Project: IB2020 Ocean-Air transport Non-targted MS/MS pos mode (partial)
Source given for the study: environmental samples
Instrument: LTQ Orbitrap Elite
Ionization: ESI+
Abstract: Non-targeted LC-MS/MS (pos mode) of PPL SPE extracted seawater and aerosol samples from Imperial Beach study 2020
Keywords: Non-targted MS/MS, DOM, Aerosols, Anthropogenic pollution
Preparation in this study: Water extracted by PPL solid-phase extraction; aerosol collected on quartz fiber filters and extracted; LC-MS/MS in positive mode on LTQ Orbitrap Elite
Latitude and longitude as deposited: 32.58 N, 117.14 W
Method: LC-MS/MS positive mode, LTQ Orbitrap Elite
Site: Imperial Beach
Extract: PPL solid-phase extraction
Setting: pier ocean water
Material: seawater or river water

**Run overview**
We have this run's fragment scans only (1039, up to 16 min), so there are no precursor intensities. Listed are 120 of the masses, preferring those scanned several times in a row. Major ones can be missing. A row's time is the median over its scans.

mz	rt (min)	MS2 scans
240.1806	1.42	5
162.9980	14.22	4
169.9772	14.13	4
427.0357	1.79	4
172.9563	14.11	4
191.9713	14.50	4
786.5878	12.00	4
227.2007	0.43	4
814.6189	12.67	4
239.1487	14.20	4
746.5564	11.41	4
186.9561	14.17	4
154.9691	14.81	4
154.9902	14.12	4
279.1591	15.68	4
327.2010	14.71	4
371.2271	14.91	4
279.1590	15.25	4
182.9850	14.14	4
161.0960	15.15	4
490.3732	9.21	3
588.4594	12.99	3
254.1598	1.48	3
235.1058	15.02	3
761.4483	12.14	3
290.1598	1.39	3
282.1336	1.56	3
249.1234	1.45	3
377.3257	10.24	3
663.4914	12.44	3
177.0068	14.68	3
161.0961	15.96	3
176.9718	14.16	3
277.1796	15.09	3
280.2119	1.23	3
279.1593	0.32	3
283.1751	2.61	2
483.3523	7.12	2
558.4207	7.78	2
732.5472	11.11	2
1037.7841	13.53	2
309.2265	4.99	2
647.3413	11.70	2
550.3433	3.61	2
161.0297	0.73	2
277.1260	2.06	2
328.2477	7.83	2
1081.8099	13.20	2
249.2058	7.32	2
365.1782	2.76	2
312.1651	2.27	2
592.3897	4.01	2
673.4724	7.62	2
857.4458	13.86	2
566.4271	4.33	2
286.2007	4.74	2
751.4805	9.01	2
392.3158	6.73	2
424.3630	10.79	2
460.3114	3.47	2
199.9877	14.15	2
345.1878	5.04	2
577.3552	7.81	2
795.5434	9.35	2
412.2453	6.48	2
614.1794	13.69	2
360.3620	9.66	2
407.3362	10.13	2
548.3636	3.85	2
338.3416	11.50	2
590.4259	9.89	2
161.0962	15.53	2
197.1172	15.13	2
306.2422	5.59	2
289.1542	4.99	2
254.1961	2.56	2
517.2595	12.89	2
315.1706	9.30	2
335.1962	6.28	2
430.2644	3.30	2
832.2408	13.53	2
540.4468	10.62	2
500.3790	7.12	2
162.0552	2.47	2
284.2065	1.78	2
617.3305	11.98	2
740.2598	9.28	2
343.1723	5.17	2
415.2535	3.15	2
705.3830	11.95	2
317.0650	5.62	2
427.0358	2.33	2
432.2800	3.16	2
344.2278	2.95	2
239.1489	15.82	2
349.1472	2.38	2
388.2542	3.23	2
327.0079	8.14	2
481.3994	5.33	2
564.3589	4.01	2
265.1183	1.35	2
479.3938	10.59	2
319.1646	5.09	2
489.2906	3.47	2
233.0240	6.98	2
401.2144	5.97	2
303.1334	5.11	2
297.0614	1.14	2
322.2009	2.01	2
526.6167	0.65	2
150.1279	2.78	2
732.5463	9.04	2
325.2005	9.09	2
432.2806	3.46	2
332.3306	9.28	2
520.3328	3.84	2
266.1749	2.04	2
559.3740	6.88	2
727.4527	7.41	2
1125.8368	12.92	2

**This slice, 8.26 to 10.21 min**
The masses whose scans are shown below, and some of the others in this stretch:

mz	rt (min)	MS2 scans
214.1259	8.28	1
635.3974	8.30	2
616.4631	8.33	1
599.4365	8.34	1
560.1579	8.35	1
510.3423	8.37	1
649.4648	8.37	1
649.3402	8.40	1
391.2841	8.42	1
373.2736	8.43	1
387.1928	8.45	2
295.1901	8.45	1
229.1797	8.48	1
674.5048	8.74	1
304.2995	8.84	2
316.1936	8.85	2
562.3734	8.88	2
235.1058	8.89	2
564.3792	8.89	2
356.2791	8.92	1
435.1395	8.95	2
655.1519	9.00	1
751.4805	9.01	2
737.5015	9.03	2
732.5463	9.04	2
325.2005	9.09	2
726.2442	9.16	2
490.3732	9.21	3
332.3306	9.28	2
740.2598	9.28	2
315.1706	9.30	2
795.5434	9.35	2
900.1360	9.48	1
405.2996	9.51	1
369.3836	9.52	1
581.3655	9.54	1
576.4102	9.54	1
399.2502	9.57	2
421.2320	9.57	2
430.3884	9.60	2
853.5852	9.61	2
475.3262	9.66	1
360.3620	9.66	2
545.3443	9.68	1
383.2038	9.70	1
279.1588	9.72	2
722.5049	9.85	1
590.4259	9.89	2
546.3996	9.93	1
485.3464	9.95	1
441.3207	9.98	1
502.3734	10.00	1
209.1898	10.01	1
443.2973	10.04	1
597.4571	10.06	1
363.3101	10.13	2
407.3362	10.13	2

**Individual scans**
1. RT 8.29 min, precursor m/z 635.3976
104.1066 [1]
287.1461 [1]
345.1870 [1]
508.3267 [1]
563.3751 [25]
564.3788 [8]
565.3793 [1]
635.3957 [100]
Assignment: Likely formula C30H60O12 ([M+Na]+, ion C30H60NaO12+). This ion alone may not settle the call. Estimated probability 0.84.

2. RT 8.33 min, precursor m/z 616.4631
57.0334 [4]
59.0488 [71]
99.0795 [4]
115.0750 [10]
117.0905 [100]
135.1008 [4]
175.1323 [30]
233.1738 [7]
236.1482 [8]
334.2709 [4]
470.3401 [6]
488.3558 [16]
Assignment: [M+NH4]+ of C30H62O11, probably PPG (10), CC(O)COC(C)COC(C)COC(C)COC(C)COC(C)COC(C)COC(C)COC(C)COC(C)CO. Estimated probability 0.87. Likely class: Organooxygen compounds.
Candidates for C30H62O11 [M+NH4]+, with the chance of each: PPG (10), CC(O)COC(C)COC(C)COC(C)COC(C)COC(C)COC(C)COC(C)COC(C)COC(C)CO: 0.87 | CC(O)COC(C)COC(C)COC(C)COC(C)COCC(C)OCC(C)OCC(C)OCC(C)OCC(C)O: 0.04 | not listed: 0.09
Fragment ions: m/z 57.0334 C3H5O+ | m/z 59.0488 C3H7O+ | m/z 115.0750 C6H11O2+ | m/z 117.0905 C6H13O2+ | m/z 175.1323 C9H19O3+ | m/z 233.1738 C12H25O4+ | m/z 236.1482 C10H22NO5+

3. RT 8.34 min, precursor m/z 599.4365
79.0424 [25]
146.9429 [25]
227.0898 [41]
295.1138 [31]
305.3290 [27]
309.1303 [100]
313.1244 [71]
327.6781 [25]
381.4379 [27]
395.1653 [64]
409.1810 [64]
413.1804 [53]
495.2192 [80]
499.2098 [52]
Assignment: The ion is C30H63O11+. A better scan would help confirm this.

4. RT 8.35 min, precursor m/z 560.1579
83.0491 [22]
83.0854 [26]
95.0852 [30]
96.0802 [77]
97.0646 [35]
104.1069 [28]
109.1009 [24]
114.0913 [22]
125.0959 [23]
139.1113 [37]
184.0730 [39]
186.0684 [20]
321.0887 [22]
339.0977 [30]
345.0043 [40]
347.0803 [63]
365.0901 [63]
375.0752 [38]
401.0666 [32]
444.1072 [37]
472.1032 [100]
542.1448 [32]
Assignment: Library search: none. Tentative formulas, best first: C27H30NO10S+ 0.34. Precursor loses H2O to 542.1448. Fragments with one fitting formula: 139.1113 C9H15O+, 125.0959 C8H13O+, 114.0913 C6H12NO+, 109.1009 C8H13+, 104.1069 C5H14NO+, 97.0646 C6H9O+, 96.0802 C6H10N+, 95.0852 C7H11+, 83.0854 C6H11+, 83.0491 C5H7O+. Often a marker: 104.1069 (choline); isomers are possible.

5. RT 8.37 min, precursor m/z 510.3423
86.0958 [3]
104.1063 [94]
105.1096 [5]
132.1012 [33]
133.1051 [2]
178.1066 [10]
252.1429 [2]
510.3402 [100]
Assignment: Likely LDGCC 18:4, CCC=CCC=CCC=CCC=CCCCCC(=O)OCC(O)COC(OCC[N+](C)(C)C)C(=O)[O-] or a close isomer (C28H47NO7, [M+H]+). Estimated probability 0.77. Likely class: Fatty Acyls.
Fragment ions: m/z 104.1063 C5H14NO+ | m/z 132.1012 C6H14NO2+ | m/z 178.1066 C7H16NO4+ | m/z 510.3402 C28H48NO7+ precursor

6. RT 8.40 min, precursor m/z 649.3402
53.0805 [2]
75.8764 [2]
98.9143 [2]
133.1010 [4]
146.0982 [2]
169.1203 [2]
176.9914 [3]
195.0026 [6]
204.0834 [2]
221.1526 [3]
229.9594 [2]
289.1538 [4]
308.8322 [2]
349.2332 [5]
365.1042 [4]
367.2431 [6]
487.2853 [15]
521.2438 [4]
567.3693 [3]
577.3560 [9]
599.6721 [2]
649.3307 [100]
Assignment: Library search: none. No confident formula. Precursor loses C6H10O5 to 487.2853. Fragments with one fitting formula: 133.1010 C10H13+.

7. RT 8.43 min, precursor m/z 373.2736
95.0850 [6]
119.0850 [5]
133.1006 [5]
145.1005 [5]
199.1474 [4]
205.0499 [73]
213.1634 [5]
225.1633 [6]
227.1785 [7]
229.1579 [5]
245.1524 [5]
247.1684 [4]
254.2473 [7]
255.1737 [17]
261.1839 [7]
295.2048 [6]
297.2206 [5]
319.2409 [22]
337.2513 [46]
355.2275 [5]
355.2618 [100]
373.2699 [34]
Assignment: Likely cholic acid, CC(CCC(=O)O)C1CCC2C3C(O)CC4CC(O)CCC4(C)C3CC(O)C12C or a close isomer (C24H40O5, [M+H-2H2O]+). Estimated probability 0.81. Likely class: Steroids and steroid derivatives.
Candidates, with the chance of each: cholic acid, CC(CCC(=O)O)C1CCC2C3C(O)CC4CC(O)CCC4(C)C3CC(O)C12C as [M+H-2H2O]+: 0.46 | Apocholic acid, CC(CCC(=O)O)C1CCC2=C3CCC4CC(O)CCC4(C)C3CC(O)C21C as [M+H-H2O]+: 0.17 | not listed: 0.37
Fragment ions: m/z 95.0850 C7H11+ | m/z 119.0850 C9H11+ | m/z 133.1006 C10H13+ | m/z 145.1005 C11H13+ | m/z 199.1474 C15H19+ loss of C9H18O3 | m/z 213.1634 C16H21+ loss of C8H16O3 | m/z 225.1633 C17H21+ loss of C7H16O3 | m/z 227.1785 C17H23+ loss of C7H14O3 | m/z 229.1579 C16H21O+ loss of C8H16O2 | m/z 245.1524 C16H21O2+ loss of C8H16O | m/z 247.1684 C16H23O2+ loss of C8H14O | m/z 255.1737 C18H23O+ loss of C6H14O2 | m/z 261.1839 C17H25O2+ loss of C7H12O | m/z 295.2048 C21H27O+ | m/z 297.2206 C21H29O+ loss of C3H8O2 | m/z 319.2409 C24H31+ loss of 3 H2O | m/z 337.2513 C24H33O+ loss of 2 H2O | m/z 355.2618 C24H35O2+ loss of H2O | m/z 373.2699 C24H37O3+ precursor

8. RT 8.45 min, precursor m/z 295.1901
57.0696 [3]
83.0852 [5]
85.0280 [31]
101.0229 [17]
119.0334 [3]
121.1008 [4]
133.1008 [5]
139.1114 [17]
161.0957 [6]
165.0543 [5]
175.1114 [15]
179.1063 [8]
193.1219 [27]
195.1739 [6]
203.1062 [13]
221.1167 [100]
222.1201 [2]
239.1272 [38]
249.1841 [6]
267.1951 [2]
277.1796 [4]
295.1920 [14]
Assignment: Likely formula C17H26O4 ([M+H]+, ion C17H27O4+). Estimated probability 0.87.
Fragment ions: m/z 83.0852 C6H11+ | m/z 85.0280 C4H5O2+ | m/z 101.0229 C4H5O3+ loss of C13H22O | m/z 121.1008 C9H13+ loss of C8H14O4 | m/z 133.1008 C10H13+ loss of C7H14O4 | m/z 139.1114 C9H15O+ loss of C8H12O3 | m/z 161.0957 C11H13O+ loss of C6H14O3 | m/z 165.0543 C9H9O3+ loss of C8H18O | m/z 175.1114 C12H15O+ loss of C5H12O3 | m/z 179.1063 C11H15O2+ loss of C6H12O2 | m/z 193.1219 C12H17O2+ loss of C5H10O2 | m/z 195.1739 C13H23O+ loss of C4H4O3 | m/z 221.1167 C13H17O3+ loss of C4H10O | m/z 239.1272 C13H19O4+ loss of C4H8 | m/z 249.1841 C16H25O2+ loss of CH2O2 | m/z 277.1796 C17H25O3+ loss of H2O | m/z 295.1920 C17H27O4+ precursor

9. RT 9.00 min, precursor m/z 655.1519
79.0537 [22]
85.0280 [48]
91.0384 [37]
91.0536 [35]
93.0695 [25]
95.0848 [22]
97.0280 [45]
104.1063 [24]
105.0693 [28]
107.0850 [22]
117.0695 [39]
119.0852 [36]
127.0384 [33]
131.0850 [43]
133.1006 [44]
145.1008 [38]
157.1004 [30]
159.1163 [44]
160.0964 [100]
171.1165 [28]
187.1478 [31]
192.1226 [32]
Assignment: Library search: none. No confident formula. Fragments with one fitting formula: 171.1165 C13H15+, 160.0964 C7H14NO3+, 159.1163 C12H15+, 157.1004 C12H13+, 145.1008 C11H13+, 133.1006 C10H13+, 131.0850 C10H11+, 127.0384 C6H7O3+, 119.0852 C9H11+, 117.0695 C9H9+, 107.0850 C8H11+, 105.0693 C8H9+, 104.1063 C5H14NO+, 97.0280 C5H5O2+, 95.0848 C7H11+, 93.0695 C7H9+, 91.0536 C7H7+, 91.0384 C3H7O3+, 85.0280 C4H5O2+, 79.0537 C6H7+. Often a marker: 104.1063 (choline), 91.0536 (benzyl or tropylium); isomers are possible.

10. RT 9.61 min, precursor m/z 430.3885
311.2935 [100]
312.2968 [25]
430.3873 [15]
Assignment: Ion formula probably C25H52NO4+. Estimated probability 0.80.
Candidates, with the chance of each: bis(2-hydroxyethyl)-methyl-(2-octadecanoyloxyethyl)azanium, CCCCCCCCCCCCCCCCCC(=O)OCC[N+](C)(CCO)CCO as [M]+: 0.23 | 2-(2-prop-2-enoxyethoxy)ethyl octadecanoate, C=CCOCCOCCOC(=O)CCCCCCCCCCCCCCCCC as [M+NH4]+: 0.07 | not listed: 0.70
Fragment ions: m/z 311.2935 C20H39O2+ loss of C5H13NO2 | m/z 430.3873 C25H52NO4+ precursor

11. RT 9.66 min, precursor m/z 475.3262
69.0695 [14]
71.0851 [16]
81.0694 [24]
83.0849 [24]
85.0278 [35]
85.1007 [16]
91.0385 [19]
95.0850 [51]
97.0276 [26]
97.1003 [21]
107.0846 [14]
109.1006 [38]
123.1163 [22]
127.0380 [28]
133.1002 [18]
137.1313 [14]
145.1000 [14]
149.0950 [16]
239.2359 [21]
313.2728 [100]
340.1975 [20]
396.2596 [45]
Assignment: Ion formula probably C25H47O8+. Estimated probability 0.63.
Fragment ions: m/z 69.0695 C5H9+ | m/z 71.0851 C5H11+ | m/z 81.0694 C6H9+ | m/z 83.0849 C6H11+ | m/z 85.0278 C4H5O2+ | m/z 85.1007 C6H13+ | m/z 91.0385 C3H7O3+ | m/z 95.0850 C7H11+ | m/z 97.0276 C5H5O2+ | m/z 97.1003 C7H13+ | m/z 107.0846 C8H11+ | m/z 109.1006 C8H13+ | m/z 123.1163 C9H15+ | m/z 127.0380 C6H7O3+ | m/z 133.1002 C10H13+ | m/z 137.1313 C10H17+ | m/z 145.1000 C11H13+ | m/z 149.0950 C10H13O+ | m/z 239.2359 C16H31O+ | m/z 313.2728 C19H37O3+ loss of C6H10O5

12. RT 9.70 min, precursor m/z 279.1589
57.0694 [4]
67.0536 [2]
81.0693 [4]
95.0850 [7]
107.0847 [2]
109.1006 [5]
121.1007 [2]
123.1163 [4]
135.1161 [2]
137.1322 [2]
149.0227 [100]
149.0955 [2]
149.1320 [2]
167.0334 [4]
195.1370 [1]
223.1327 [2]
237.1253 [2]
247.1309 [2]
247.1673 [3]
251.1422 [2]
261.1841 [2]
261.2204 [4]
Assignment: Likely formula C16H22O4 ([M+H]+, ion C16H23O4+). Estimated probability 0.95. Likely class: Benzene and substituted derivatives.
Fragment ions: m/z 57.0694 C4H9+ | m/z 81.0693 C6H9+ loss of C10H14O4 | m/z 95.0850 C7H11+ loss of C9H12O4 | m/z 109.1006 C8H13+ loss of C8H10O4 | m/z 149.0227 C8H5O3+ loss of C8H18O

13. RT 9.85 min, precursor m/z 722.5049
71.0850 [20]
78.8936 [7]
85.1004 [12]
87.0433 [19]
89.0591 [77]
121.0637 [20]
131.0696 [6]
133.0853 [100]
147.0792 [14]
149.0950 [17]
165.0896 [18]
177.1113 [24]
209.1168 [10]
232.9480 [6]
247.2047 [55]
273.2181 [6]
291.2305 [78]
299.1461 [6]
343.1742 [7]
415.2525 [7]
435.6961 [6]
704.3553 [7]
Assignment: Tentatively CCCCCCCCCc1ccc(OCCOCCOCCOCCOCCOCCOCCOCCOCCOCCOCCO)cc1 or a related isomer (C37H68O12, [M+NH4]+). Estimated probability 0.52. Likely class: Phenol ethers.
Candidates for C37H68O12 [M+NH4]+, with the chance of each: CCCCCCCCCc1ccc(OCCOCCOCCOCCOCCOCCOCCOCCOCCOCCOCCO)cc1: 0.37 | CCCCCCC(C)(C)c1ccc(OCCOCCOCCOCCOCCOCCOCCOCCOCCOCCOCCO)cc1: 0.11 | CCC(C)CCC(CC)c1ccc(OCCOCCOCCOCCOCCOCCOCCOCCOCCOCCOCCO)cc1: 0.06 | not listed: 0.46
Fragment ions: m/z 71.0850 C5H11+ | m/z 85.1004 C6H13+ | m/z 87.0433 C4H7O2+ | m/z 89.0591 C4H9O2+ | m/z 121.0637 C8H9O+ | m/z 131.0696 C6H11O3+ | m/z 133.0853 C6H13O3+ | m/z 147.0792 C10H11O+ | m/z 149.0950 C10H13O+ | m/z 165.0896 C10H13O2+ | m/z 177.1113 C8H17O4+ | m/z 209.1168 C12H17O3+ | m/z 247.2047 C17H27O+ | m/z 291.2305 C19H31O2+ | m/z 343.1742 C17H27O7+ | m/z 415.2525 C18H39O10+

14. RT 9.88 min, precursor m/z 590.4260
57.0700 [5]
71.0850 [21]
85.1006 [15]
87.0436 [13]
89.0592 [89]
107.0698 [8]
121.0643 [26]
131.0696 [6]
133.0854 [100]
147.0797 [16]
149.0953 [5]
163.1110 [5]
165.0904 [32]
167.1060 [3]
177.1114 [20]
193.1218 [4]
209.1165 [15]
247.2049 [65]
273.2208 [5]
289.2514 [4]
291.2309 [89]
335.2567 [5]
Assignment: Tentatively CCCCCCCCCc1ccc(OCCOCCOCCOCCOCCOCCOCCOCCO)cc1 or a related isomer (C31H56O9, [M+NH4]+). Estimated probability 0.52. Likely class: Phenol ethers.
Candidates for C31H56O9 [M+NH4]+, with the chance of each: CCCCCCCCCc1ccc(OCCOCCOCCOCCOCCOCCOCCOCCO)cc1: 0.30 | CCCCCCC(C)(C)c1ccc(OCCOCCOCCOCCOCCOCCOCCOCCO)cc1: 0.20 | not listed: 0.50
Fragment ions: m/z 57.0700 C4H9+ | m/z 71.0850 C5H11+ | m/z 85.1006 C6H13+ | m/z 87.0436 C4H7O2+ | m/z 107.0698 C4H11O3+ | m/z 121.0643 C8H9O+ | m/z 131.0696 C6H11O3+ | m/z 147.0797 C10H11O+ | m/z 149.0953 C10H13O+ | m/z 163.1110 C11H15O+ | m/z 165.0904 C10H13O2+ | m/z 193.1218 C12H17O2+ | m/z 209.1165 C12H17O3+ | m/z 247.2049 C17H27O+ | m/z 273.2208 C19H29O+ | m/z 289.2514 C20H33O+ | m/z 291.2309 C19H31O2+

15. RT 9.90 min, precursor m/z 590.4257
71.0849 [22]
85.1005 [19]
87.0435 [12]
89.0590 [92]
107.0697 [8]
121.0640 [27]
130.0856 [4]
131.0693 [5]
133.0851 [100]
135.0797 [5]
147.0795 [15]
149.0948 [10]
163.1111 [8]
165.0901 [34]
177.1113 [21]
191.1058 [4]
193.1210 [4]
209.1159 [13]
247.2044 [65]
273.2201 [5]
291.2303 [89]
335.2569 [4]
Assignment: Tentatively CCCCCCCCCc1ccc(OCCOCCOCCOCCOCCOCCOCCOCCO)cc1 or a related isomer (C31H56O9, [M+NH4]+). Estimated probability 0.52. Likely class: Phenol ethers.
Candidates for C31H56O9 [M+NH4]+, with the chance of each: CCCCCCCCCc1ccc(OCCOCCOCCOCCOCCOCCOCCOCCO)cc1: 0.30 | CCCCCCC(C)(C)c1ccc(OCCOCCOCCOCCOCCOCCOCCOCCO)cc1: 0.20 | not listed: 0.50
Fragment ions: m/z 71.0849 C5H11+ | m/z 85.1005 C6H13+ | m/z 87.0435 C4H7O2+ | m/z 107.0697 C4H11O3+ | m/z 121.0640 C8H9O+ | m/z 131.0693 C6H11O3+ | m/z 135.0797 C9H11O+ | m/z 147.0795 C10H11O+ | m/z 149.0948 C10H13O+ | m/z 163.1111 C11H15O+ | m/z 165.0901 C10H13O2+ | m/z 193.1210 C12H17O2+ | m/z 209.1159 C12H17O3+ | m/z 247.2044 C17H27O+ | m/z 273.2201 C19H29O+ | m/z 291.2303 C19H31O2+

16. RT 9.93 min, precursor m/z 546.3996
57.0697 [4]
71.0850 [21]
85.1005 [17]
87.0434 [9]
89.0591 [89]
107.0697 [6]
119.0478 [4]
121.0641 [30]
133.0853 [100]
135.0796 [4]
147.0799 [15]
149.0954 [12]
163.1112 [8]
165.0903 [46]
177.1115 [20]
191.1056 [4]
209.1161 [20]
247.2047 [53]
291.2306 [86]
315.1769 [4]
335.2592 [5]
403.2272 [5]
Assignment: Tentatively CCCCCCCCCc1ccc(OCCOCCOCCOCCOCCOCCOCCO)cc1 or a related isomer (C29H52O8, [M+NH4]+). Estimated probability 0.52. Likely class: Benzene and substituted derivatives.
Candidates for C29H52O8 [M+NH4]+, with the chance of each: CCCCCCCCCc1ccc(OCCOCCOCCOCCOCCOCCOCCO)cc1: 0.22 | CCCCCCC(C)(C)c1ccc(OCCOCCOCCOCCOCCOCCOCCO)cc1: 0.18 | not listed: 0.60
Fragment ions: m/z 71.0850 C5H11+ | m/z 85.1005 C6H13+ | m/z 87.0434 C4H7O2+ | m/z 107.0697 C4H11O3+ | m/z 121.0641 C8H9O+ | m/z 147.0799 C10H11O+ | m/z 149.0954 C10H13O+ | m/z 163.1112 C11H15O+ | m/z 165.0903 C10H13O2+ | m/z 209.1161 C12H17O3+ | m/z 247.2047 C17H27O+ | m/z 291.2306 C19H31O2+

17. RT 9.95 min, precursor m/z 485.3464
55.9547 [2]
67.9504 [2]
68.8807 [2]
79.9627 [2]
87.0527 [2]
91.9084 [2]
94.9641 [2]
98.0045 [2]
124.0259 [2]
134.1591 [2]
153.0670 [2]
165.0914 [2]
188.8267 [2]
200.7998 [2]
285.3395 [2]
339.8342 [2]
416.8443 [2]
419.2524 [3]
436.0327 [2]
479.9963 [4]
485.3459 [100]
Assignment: The ion is C27H49O7+. A better scan would help confirm this.

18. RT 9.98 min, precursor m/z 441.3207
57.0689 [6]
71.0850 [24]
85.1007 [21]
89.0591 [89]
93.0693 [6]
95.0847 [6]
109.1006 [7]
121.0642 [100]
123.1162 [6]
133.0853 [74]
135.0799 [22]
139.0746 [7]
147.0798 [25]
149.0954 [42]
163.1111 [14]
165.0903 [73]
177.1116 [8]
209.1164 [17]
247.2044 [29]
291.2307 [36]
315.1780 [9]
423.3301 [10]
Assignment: Tentatively CCCCCCCCCc1ccc(OCCOCCOCCOCCOCCO)cc1 or a related isomer (C25H44O6, [M+H]+). Estimated probability 0.52.
Candidates for C25H44O6 [M+H]+, with the chance of each: CCCCCCCCCc1ccc(OCCOCCOCCOCCOCCO)cc1: 0.28 | CCCCCCC(C)(C)c1ccc(OCCOCCOCCOCCOCCO)cc1: 0.14 | not listed: 0.58
Fragment ions: m/z 57.0689 C4H9+ | m/z 71.0850 C5H11+ | m/z 85.1007 C6H13+ | m/z 93.0693 C7H9+ | m/z 95.0847 C7H11+ | m/z 109.1006 C8H13+ | m/z 121.0642 C8H9O+ | m/z 123.1162 C9H15+ | m/z 135.0799 C9H11O+ | m/z 139.0746 C8H11O2+ | m/z 147.0798 C10H11O+ | m/z 149.0954 C10H13O+ | m/z 163.1111 C11H15O+ | m/z 165.0903 C10H13O2+ | m/z 209.1164 C12H17O3+ | m/z 247.2044 C17H27O+ loss of C8H18O5 | m/z 291.2307 C19H31O2+ loss of C6H14O4 | m/z 315.1780 C16H27O6+ loss of C9H18

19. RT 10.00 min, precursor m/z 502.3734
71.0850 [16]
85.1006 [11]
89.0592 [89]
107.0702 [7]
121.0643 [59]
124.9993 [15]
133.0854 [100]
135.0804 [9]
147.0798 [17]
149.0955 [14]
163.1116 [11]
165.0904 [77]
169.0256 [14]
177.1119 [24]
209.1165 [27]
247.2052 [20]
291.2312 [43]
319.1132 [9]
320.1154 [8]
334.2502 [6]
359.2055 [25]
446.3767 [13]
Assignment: Likely formula C27H48O7 ([M+NH4]+, ion C27H52NO7+). Estimated probability 0.96. Likely class: Benzene and substituted derivatives.
Candidates for C27H48O7 [M+NH4]+, with the chance of each: CCCCCCC(C)(C)c1ccc(OCCOCCOCCOCCOCCOCCO)cc1: 0.21 | CCCCCCCCCc1ccc(OCCOCCOCCOCCOCCOCCO)cc1: 0.14 | not listed: 0.65
Fragment ions: m/z 71.0850 C5H11+ | m/z 85.1006 C6H13+ | m/z 107.0702 C4H11O3+ | m/z 121.0643 C8H9O+ | m/z 135.0804 C9H11O+ | m/z 147.0798 C10H11O+ | m/z 149.0955 C10H13O+ | m/z 163.1116 C11H15O+ | m/z 165.0904 C10H13O2+ | m/z 209.1165 C12H17O3+ | m/z 247.2052 C17H27O+ | m/z 359.2055 C18H31O7+ loss of C9H21N

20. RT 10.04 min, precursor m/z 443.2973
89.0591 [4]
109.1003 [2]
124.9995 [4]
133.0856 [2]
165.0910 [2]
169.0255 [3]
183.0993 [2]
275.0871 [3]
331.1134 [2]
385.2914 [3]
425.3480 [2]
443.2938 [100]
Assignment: Tentatively 3,6,9,12,15-Pentaoxaheptacosanoicacid, CCCCCCCCCCCCOCCOCCOCCOCCOCC(=O)O or a related isomer (C22H44O7, [M+Na]+). A better scan would help confirm this. Estimated probability 0.64.
Fragment ions: m/z 89.0591 C4H9O2+ | m/z 109.1003 C8H13+ | m/z 133.0856 C6H13O3+ | m/z 165.0910 C10H13O2+ | m/z 183.0993 C8H16NaO3+ | m/z 385.2914 C20H42NaO5+ loss of C2H2O2 | m/z 443.2938 C22H44NaO7+ precursor

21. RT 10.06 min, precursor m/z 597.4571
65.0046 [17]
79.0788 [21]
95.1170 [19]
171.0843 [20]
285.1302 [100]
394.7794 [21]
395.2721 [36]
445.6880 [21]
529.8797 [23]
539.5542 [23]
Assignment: Ion formula probably C31H65O10+. A better scan would help confirm this.

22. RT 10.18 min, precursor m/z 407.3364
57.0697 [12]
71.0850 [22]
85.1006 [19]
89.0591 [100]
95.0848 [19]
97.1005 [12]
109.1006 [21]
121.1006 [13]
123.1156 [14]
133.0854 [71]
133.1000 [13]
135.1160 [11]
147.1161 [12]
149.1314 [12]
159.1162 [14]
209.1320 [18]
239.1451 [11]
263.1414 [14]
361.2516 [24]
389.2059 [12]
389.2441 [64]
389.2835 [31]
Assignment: Likely formula C22H46O6 ([M+H]+, ion C22H47O6+). Estimated probability 0.85.
Fragment ions: m/z 57.0697 C4H9+ | m/z 71.0850 C5H11+ | m/z 85.1006 C6H13+ | m/z 95.0848 C7H11+ | m/z 97.1005 C7H13+ | m/z 109.1006 C8H13+ | m/z 121.1006 C9H13+ | m/z 123.1156 C9H15+ | m/z 133.1000 C10H13+ | m/z 135.1160 C10H15+ | m/z 147.1161 C11H15+ | m/z 149.1314 C11H17+ | m/z 159.1162 C12H15+

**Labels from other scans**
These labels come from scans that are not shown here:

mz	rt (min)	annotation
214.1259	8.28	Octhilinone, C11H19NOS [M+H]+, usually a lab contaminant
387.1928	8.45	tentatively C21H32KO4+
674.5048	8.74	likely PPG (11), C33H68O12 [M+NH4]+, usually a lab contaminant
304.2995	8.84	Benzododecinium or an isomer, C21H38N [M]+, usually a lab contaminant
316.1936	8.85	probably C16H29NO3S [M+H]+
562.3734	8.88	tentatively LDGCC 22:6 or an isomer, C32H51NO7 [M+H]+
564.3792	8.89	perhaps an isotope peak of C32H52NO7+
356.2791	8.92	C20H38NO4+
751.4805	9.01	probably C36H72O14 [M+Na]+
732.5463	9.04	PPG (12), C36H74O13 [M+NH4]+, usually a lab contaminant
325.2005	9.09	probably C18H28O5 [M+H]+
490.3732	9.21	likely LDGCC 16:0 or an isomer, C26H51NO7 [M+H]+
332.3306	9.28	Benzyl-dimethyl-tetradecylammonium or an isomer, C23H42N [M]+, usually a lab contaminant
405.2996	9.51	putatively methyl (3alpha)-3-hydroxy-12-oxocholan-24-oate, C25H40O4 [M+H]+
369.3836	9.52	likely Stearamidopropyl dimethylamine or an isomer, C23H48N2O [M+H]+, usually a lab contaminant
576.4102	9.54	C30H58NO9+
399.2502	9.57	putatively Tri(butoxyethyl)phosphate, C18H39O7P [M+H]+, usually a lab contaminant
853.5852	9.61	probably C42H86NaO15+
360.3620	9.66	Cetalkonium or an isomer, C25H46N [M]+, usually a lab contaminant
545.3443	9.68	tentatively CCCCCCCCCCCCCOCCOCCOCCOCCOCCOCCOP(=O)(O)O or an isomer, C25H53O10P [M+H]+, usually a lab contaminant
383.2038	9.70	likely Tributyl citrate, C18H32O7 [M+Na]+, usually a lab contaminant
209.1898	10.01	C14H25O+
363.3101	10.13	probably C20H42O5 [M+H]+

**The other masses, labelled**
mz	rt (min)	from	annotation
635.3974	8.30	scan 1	probably C30H60O12 [M+Na]+
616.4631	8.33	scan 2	likely PPG (10), C30H62O11 [M+NH4]+, usually a lab contaminant
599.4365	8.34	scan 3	probably C30H63O11+
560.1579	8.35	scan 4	not assigned
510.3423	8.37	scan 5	likely LDGCC 18:4 or an isomer, C28H47NO7 [M+H]+
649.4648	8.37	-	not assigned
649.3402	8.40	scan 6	not assigned
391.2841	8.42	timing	probably [M+H-H2O]+ of the molecule that gives 373.2736 (likely cholic acid or an isomer)
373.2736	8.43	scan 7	likely cholic acid or an isomer, C24H40O5 [M+H-2H2O]+
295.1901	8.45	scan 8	probably C17H26O4 [M+H]+
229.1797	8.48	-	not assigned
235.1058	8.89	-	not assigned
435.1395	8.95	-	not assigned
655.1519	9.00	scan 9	not assigned
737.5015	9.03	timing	probably [M+Na]+ of the molecule that gives 732.5463 (PPG (12)), usually a lab contaminant
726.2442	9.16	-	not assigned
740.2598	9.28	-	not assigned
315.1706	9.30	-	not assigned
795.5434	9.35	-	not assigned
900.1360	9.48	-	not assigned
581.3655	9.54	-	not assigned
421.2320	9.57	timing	probably [M+Na]+ of the molecule that gives 399.2502 (putatively Tri(butoxyethyl)phosphate), usually a lab contaminant
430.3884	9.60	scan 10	tentatively C25H52NO4+
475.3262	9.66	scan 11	tentatively C25H47O8+
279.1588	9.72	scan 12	probably C16H22O4 [M+H]+
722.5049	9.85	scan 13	tentatively CCCCCCCCCc1ccc(OCCOCCOCCOCCOCCOCCOCCOCCOCCOCCOCCO)cc1 or an isomer, C37H68O12 [M+NH4]+, usually a lab contaminant
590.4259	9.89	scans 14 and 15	tentatively CCCCCCCCCc1ccc(OCCOCCOCCOCCOCCOCCOCCOCCO)cc1 or an isomer, C31H56O9 [M+NH4]+, usually a lab contaminant
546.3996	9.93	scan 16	tentatively CCCCCCCCCc1ccc(OCCOCCOCCOCCOCCOCCOCCO)cc1 or an isomer, C29H52O8 [M+NH4]+, usually a lab contaminant
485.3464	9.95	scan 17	probably C27H49O7+
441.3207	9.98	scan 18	tentatively CCCCCCCCCc1ccc(OCCOCCOCCOCCOCCO)cc1 or an isomer, C25H44O6 [M+H]+, usually a lab contaminant
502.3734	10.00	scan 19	probably C27H48O7 [M+NH4]+
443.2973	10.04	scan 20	tentatively 3,6,9,12,15-Pentaoxaheptacosanoicacid or an isomer, C22H44O7 [M+Na]+, usually a lab contaminant
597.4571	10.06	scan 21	tentatively C31H65O10+
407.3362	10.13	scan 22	probably C22H46O6 [M+H]+

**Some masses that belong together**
- At 8.43 min, 2 masses probably come from one molecule, likely cholic acid or an isomer (C24H40O5): 373.2736 [M+H-2H2O]+ and 391.2841 [M+H-H2O]+.
- At 9.04 min, 2 masses probably come from one molecule, PPG (12) (C36H74O13), usually a lab contaminant: 732.5463 [M+NH4]+ and 737.5015 [M+Na]+.
- At 9.57 min, 2 masses probably come from one molecule, putatively Tri(butoxyethyl)phosphate (C18H39O7P), usually a lab contaminant: 399.2502 [M+H]+ and 421.2320 [M+Na]+.